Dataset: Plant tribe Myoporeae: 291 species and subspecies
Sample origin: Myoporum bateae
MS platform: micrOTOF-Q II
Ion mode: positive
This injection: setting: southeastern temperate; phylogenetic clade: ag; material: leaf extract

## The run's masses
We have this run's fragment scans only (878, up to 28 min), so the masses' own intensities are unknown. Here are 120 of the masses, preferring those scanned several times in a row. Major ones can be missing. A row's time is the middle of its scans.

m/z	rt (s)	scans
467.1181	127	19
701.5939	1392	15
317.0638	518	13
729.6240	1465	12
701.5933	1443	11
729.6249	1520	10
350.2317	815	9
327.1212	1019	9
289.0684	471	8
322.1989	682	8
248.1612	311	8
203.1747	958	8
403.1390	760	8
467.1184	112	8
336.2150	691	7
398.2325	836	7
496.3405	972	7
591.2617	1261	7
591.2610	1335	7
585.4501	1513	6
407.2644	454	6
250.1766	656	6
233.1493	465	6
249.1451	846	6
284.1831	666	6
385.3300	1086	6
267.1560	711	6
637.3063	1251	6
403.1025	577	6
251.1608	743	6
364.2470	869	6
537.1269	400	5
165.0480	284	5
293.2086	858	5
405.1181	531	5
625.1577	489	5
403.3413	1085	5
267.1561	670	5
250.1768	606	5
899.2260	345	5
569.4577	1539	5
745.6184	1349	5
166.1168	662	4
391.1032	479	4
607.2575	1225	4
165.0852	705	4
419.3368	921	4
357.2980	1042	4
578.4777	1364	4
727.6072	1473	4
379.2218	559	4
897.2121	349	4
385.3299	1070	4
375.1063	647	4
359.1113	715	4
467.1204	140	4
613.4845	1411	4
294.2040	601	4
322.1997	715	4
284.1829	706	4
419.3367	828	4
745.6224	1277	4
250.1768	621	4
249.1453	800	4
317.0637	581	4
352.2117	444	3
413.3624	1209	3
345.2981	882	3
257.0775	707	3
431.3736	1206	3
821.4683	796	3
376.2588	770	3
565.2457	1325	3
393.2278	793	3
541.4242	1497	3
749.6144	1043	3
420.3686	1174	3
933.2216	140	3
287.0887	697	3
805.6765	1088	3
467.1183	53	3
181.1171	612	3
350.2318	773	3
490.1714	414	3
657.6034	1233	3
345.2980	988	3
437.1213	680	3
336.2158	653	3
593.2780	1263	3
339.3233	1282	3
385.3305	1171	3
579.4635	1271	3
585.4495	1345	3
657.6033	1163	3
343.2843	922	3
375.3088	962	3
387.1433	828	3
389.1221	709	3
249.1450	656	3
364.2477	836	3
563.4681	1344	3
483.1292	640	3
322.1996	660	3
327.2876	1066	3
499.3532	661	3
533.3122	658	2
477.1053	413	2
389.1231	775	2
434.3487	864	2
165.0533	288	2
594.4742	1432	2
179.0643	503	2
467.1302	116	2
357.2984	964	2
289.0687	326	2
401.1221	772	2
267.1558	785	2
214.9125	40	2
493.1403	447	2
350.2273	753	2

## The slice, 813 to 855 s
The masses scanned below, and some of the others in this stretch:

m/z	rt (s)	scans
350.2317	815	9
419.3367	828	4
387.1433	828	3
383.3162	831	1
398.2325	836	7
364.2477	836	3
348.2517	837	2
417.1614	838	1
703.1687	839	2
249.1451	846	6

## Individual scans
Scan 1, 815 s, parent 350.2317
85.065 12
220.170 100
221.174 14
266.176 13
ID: Tentative composition C20H32NO4+. (p = 0.75).
Fragment ions:
  m/z 85.065 C5H9O+
  m/z 220.170 C14H22NO+ (C6H10O3 lost)
  m/z 266.176 C15H24NO3+ (C5H8O lost)

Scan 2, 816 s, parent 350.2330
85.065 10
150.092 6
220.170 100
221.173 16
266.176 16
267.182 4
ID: Tentative composition C20H32NO4+. (p = 0.75).
Fragment ions:
  m/z 85.065 C5H9O+
  m/z 150.092 C9H12NO+
  m/z 220.170 C14H22NO+ (C6H10O3 lost)
  m/z 266.176 C15H24NO3+ (C5H8O lost)

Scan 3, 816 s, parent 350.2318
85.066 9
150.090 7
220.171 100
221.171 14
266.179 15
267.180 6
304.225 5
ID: Tentative composition C20H32NO4+. (p = 0.75).
Fragment ions:
  m/z 85.066 C5H9O+
  m/z 220.171 C14H22NO+ (C6H10O3 lost)
  m/z 266.179 C15H24NO3+ (C5H8O lost)
  m/z 304.225 C19H30NO2+ (CH2O2 lost)

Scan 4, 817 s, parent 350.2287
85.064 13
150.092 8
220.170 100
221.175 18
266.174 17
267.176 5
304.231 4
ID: Tentative composition C20H32NO4+. (p = 0.75).
Fragment ions:
  m/z 85.064 C5H9O+
  m/z 150.092 C9H12NO+
  m/z 220.170 C14H22NO+ (C6H10O3 lost)
  m/z 266.174 C15H24NO3+ (C5H8O lost)
  m/z 304.231 C19H30NO2+ (CH2O2 lost)

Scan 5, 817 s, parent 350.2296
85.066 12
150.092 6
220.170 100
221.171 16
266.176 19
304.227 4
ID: Tentative composition C20H32NO4+. (p = 0.75).
Fragment ions:
  m/z 85.066 C5H9O+
  m/z 150.092 C9H12NO+
  m/z 220.170 C14H22NO+ (C6H10O3 lost)
  m/z 266.176 C15H24NO3+ (C5H8O lost)
  m/z 304.227 C19H30NO2+ (CH2O2 lost)

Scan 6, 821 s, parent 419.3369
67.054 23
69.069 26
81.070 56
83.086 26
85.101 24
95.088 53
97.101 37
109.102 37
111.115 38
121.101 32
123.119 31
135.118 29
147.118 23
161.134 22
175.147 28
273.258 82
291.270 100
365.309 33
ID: Neutral losses: 3 H2O to 365.309. By mass alone: 135.118 C10H15+, 123.119 C9H15+, 111.115 C8H15+, 109.102 C8H13+, 97.101 C7H13+, 85.101 C6H13+, 83.086 C6H11+, 69.069 C5H9+. Ranked ion formulas (unconfirmed): C23H47O6+, score 0.41.

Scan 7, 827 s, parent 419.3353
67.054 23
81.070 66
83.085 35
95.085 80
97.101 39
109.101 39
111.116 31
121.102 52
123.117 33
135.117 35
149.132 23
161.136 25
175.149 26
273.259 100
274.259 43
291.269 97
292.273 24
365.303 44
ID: Neutral losses: 3 H2O to 365.303. By mass alone: 121.102 C9H13+, 111.116 C8H15+, 97.101 C7H13+, 83.085 C6H11+. Ranked ion formulas (unconfirmed): C23H47O6+, score 0.41; C24H43N4O2+, score 0.18.

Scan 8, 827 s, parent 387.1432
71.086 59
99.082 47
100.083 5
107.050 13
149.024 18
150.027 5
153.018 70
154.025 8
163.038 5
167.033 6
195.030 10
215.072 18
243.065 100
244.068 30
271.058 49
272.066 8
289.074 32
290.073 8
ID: Likely formula C21H22O7 ([M+H]+, ion C21H23O7+). (p = 0.98). Likely class: Flavonoids.
Fragment ions:
  m/z 71.086 C5H11+
  m/z 99.082 C6H11O+
  m/z 107.050 C7H7O+
  m/z 149.024 C8H5O3+
  m/z 153.018 C7H5O4+
  m/z 163.038 C9H7O3+
  m/z 167.033 C8H7O4+
  m/z 195.030 C9H7O5+ (C12H16O2 lost)
  m/z 215.072 C13H11O3+ (C8H12O4 lost)
  m/z 243.065 C14H11O4+ (C7H12O3 lost)
  m/z 271.058 C15H11O5+ (C6H12O2 lost)
  m/z 289.074 C15H13O6+ (C6H10O lost)

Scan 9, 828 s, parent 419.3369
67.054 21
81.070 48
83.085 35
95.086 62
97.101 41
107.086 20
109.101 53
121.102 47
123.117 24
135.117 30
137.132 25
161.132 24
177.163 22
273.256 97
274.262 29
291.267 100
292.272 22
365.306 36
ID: Neutral losses: 3 H2O to 365.306. By mass alone: 121.102 C9H13+, 107.086 C8H11+, 97.101 C7H13+, 83.085 C6H11+. Ranked ion formulas (unconfirmed): C23H47O6+, score 0.34; C24H43N4O2+, score 0.16.

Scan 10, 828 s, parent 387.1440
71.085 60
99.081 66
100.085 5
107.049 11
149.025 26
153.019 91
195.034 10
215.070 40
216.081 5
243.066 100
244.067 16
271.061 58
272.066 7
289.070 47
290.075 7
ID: Likely formula C21H22O7 ([M+H]+, ion C21H23O7+). (p = 0.98). Likely class: Flavonoids.
Fragment ions:
  m/z 71.085 C5H11+
  m/z 99.081 C6H11O+
  m/z 107.049 C7H7O+
  m/z 149.025 C8H5O3+
  m/z 153.019 C7H5O4+
  m/z 215.070 C13H11O3+ (C8H12O4 lost)
  m/z 243.066 C14H11O4+ (C7H12O3 lost)
  m/z 271.061 C15H11O5+ (C6H12O2 lost)
  m/z 289.070 C15H13O6+ (C6H10O lost)

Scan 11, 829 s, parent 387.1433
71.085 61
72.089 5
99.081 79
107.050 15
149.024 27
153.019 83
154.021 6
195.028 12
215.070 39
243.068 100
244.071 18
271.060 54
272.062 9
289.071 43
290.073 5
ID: Likely formula C21H22O7 ([M+H]+, ion C21H23O7+). (p = 0.98). Likely class: Flavonoids.
Fragment ions:
  m/z 71.085 C5H11+
  m/z 99.081 C6H11O+
  m/z 107.050 C7H7O+
  m/z 149.024 C8H5O3+
  m/z 153.019 C7H5O4+
  m/z 195.028 C9H7O5+ (C12H16O2 lost)
  m/z 215.070 C13H11O3+ (C8H12O4 lost)
  m/z 243.068 C14H11O4+ (C7H12O3 lost)
  m/z 271.060 C15H11O5+ (C6H12O2 lost)
  m/z 289.071 C15H13O6+ (C6H10O lost)

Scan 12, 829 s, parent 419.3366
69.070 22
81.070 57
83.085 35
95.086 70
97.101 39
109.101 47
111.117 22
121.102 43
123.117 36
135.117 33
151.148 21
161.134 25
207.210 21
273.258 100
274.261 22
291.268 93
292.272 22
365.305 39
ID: Neutral losses: 3 H2O to 365.305. By mass alone: 111.117 C8H15+, 97.101 C7H13+, 83.085 C6H11+, 69.070 C5H9+. Ranked ion formulas (unconfirmed): C23H47O6+, score 0.40.

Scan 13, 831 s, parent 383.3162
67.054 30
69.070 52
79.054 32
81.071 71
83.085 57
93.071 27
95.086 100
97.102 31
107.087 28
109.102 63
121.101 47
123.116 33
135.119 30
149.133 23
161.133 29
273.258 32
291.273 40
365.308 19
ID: The ion is C23H43O4+. (p = 1.00).
Fragment ions:
  m/z 67.054 C5H7+
  m/z 69.070 C5H9+
  m/z 79.054 C6H7+
  m/z 81.071 C6H9+
  m/z 83.085 C6H11+
  m/z 93.071 C7H9+
  m/z 95.086 C7H11+
  m/z 97.102 C7H13+
  m/z 107.087 C8H11+
  m/z 109.102 C8H13+
  m/z 121.101 C9H13+
  m/z 123.116 C9H15+
  m/z 149.133 C11H17+
  m/z 161.133 C12H17+
  m/z 273.258 C20H33+
  m/z 365.308 C23H41O3+ (H2O lost)

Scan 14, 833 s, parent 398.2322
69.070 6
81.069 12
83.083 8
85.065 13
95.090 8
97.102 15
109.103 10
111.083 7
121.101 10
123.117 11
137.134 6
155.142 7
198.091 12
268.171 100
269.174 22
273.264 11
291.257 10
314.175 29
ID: By mass alone: 137.134 C10H17+, 97.102 C7H13+, 69.070 C5H9+. Ranked ion formulas (unconfirmed): C24H32NO4+, score 0.31.

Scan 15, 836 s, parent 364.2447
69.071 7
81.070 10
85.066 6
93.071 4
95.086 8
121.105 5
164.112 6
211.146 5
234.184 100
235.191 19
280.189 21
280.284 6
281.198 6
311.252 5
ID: Tentative composition C21H34NO4+. (p = 0.59).
Fragment ions:
  m/z 69.071 C5H9+
  m/z 81.070 C6H9+
  m/z 85.066 C5H9O+
  m/z 93.071 C7H9+
  m/z 95.086 C7H11+
  m/z 234.184 C15H24NO+ (C6H10O3 lost)
  m/z 235.191 C12H27O4+ (C9H7N lost)
  m/z 280.189 C16H26NO3+ (C5H8O lost)

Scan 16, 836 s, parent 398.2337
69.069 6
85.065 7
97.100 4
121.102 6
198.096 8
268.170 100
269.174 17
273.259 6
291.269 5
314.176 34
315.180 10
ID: Ranked ion formulas (unconfirmed): C21H36NO4S+, score 0.65. Top candidate: [M+H]+ of C21H35NO4S. Under C21H36NO4S+: peaks explained: 314.176 C16H28NO3S+, 291.269 C20H35O+, 273.259 C20H33+, 268.170 C18H22NO+, 198.096 C10H16NOS+, 121.102 C9H13+, 97.100 C7H13+, 85.065 C5H9O+, 69.069 C5H9+.

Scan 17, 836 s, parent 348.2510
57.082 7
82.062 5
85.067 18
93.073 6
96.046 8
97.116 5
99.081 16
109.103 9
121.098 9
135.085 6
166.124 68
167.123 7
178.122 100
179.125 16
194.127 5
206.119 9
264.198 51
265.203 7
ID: Ranked ion formulas (unconfirmed): C21H34NO3+, score 0.70. Top candidate: [M+H]+ of C21H33NO3. Under C21H34NO3+: fragments: 264.198 C16H26NO2+, 206.119 C12H16NO2+, 178.122 C11H16NO+, 166.124 C10H16NO+, 109.103 C8H13+, 99.081 C6H11O+, 96.046 C5H6NO+.

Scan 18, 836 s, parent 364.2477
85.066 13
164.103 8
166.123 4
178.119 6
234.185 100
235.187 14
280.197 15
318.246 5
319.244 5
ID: Tentative composition C21H34NO4+. (p = 0.59).
Fragment ions:
  m/z 85.066 C5H9O+
  m/z 166.123 C10H16NO+ (C11H18O3 lost)
  m/z 234.185 C15H24NO+ (C6H10O3 lost)
  m/z 318.246 C20H32NO2+ (CH2O2 lost)

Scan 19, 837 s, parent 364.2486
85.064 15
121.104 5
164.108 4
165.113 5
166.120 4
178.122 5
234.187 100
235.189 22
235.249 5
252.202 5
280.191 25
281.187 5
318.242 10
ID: Tentative composition C21H34NO4+. (p = 0.59).
Fragment ions:
  m/z 85.064 C5H9O+
  m/z 164.108 C10H14NO+
  m/z 165.113 C7H17O4+ (C14H17N lost)
  m/z 178.122 C11H16NO+ (C10H18O3 lost)
  m/z 234.187 C15H24NO+ (C6H10O3 lost)
  m/z 280.191 C16H26NO3+ (C5H8O lost)
  m/z 281.187 C20H25O+
  m/z 318.242 C20H32NO2+ (CH2O2 lost)

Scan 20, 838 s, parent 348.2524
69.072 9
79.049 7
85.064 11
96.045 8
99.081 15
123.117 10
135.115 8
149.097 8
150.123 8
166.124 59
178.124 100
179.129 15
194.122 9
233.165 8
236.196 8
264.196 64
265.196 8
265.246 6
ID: Ranked ion formulas (unconfirmed): C21H34NO3+, score 0.76. Top candidate: [M+H]+ of C21H33NO3. Under C21H34NO3+: peaks explained: 264.196 C16H26NO2+, 178.124 C11H16NO+, 166.124 C10H16NO+, 149.097 C10H13O+, 123.117 C9H15+, 99.081 C6H11O+, 96.045 C5H6NO+, 85.064 C5H9O+, 69.072 C5H9+.

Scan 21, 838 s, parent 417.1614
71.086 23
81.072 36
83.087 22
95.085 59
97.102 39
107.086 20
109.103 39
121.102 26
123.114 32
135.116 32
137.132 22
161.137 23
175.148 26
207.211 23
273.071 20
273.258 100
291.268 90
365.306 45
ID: By mass alone: 109.103 C8H13+, 97.102 C7H13+, 83.087 C6H11+, 81.072 C6H9+, 71.086 C5H11+.

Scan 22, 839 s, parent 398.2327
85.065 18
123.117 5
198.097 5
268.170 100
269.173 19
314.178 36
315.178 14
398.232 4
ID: Ranked ion formulas (unconfirmed): C21H36NO4S+, score 0.57. Top candidate: [M+H]+ of C21H35NO4S. Under C21H36NO4S+: fragments: 315.178 C20H27OS+, 314.178 C16H28NO3S+, 268.170 C18H22NO+, 198.097 C10H16NOS+, 123.117 C9H15+, 85.065 C5H9O+.

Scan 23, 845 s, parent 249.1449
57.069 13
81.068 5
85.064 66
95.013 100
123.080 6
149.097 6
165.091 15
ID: Tentative composition C15H21O3+. The call may need more than this one scan. (p = 0.66).
Fragment ions:
  m/z 57.069 C4H9+ (C11H12O3 lost)
  m/z 81.068 C6H9+ (C9H12O3 lost)
  m/z 85.064 C5H9O+ (C10H12O2 lost)
  m/z 95.013 C5H3O2+ (C10H18O lost)
  m/z 123.080 C8H11O+ (C7H10O2 lost)
  m/z 149.097 C10H13O+ (C5H8O2 lost)
  m/z 165.091 C10H13O2+ (C5H8O lost)
Candidates for C15H20O3 [M+H]+, with the chance of each:
  Terrecyclic Acid, C=C1C(=O)CC2C3CCC(C(=O)O)C12CC3(C)C 0.07
  CC1=C2CC3OC3(C)C2CC2C(C1)OC(=O)C2C 0.05
  none of these 0.88

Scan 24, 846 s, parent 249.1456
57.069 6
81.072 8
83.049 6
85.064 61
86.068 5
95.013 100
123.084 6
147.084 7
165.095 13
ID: By mass alone: 81.072 C6H9+, 57.069 C4H9+. Ranked ion formulas (unconfirmed): C15H21O3+, score 0.45.

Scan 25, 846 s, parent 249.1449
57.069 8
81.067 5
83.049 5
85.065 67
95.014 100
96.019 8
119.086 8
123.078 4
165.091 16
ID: By mass alone: 57.069 C4H9+. Ranked ion formulas (unconfirmed): C15H21O3+, score 0.41; C13H22NaO3+, score 0.08.

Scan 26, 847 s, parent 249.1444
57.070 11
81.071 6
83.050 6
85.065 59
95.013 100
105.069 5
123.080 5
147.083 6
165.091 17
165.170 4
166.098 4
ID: By mass alone: 81.071 C6H9+, 57.070 C4H9+. Ranked ion formulas (unconfirmed): C15H21O3+, score 0.29; C10H21N2O5+, score 0.12.

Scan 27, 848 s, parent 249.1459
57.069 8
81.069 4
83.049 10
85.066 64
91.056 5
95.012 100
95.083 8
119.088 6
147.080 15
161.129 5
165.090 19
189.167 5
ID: Ranked ion formulas (unconfirmed): C15H21O3+, score 0.62. Under C15H21O3+: assigned ions: 165.090 C10H13O2+, 147.080 C10H11O+, 95.012 C5H3O2+, 91.056 C7H7+, 85.066 C5H9O+, 83.049 C5H7O+, 81.069 C6H9+, 57.069 C4H9+.

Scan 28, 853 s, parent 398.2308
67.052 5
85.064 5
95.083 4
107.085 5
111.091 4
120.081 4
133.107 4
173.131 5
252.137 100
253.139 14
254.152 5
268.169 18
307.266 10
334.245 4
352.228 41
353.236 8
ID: Tentative composition C24H32NO4+. (p = 0.76).
Fragment ions:
  m/z 85.064 C5H9O+
  m/z 107.085 C8H11+
  m/z 120.081 C8H10N+
  m/z 173.131 C13H17+
  m/z 252.137 C17H18NO+ (C7H14O3 lost)
  m/z 254.152 C17H20NO+ (C7H12O3 lost)
  m/z 268.169 C18H22NO+ (C6H10O3 lost)
  m/z 352.228 C23H30NO2+ (CH2O2 lost)

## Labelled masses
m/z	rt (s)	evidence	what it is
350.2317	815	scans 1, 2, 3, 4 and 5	tentatively C20H32NO4+
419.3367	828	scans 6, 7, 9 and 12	not assigned
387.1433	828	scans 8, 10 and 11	probably C21H22O7 [M+H]+
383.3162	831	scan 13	C23H43O4+
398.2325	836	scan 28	tentatively C24H32NO4+
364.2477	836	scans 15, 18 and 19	tentatively C21H34NO4+
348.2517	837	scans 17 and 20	not assigned
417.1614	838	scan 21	not assigned
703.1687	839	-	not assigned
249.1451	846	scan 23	tentatively C15H21O3+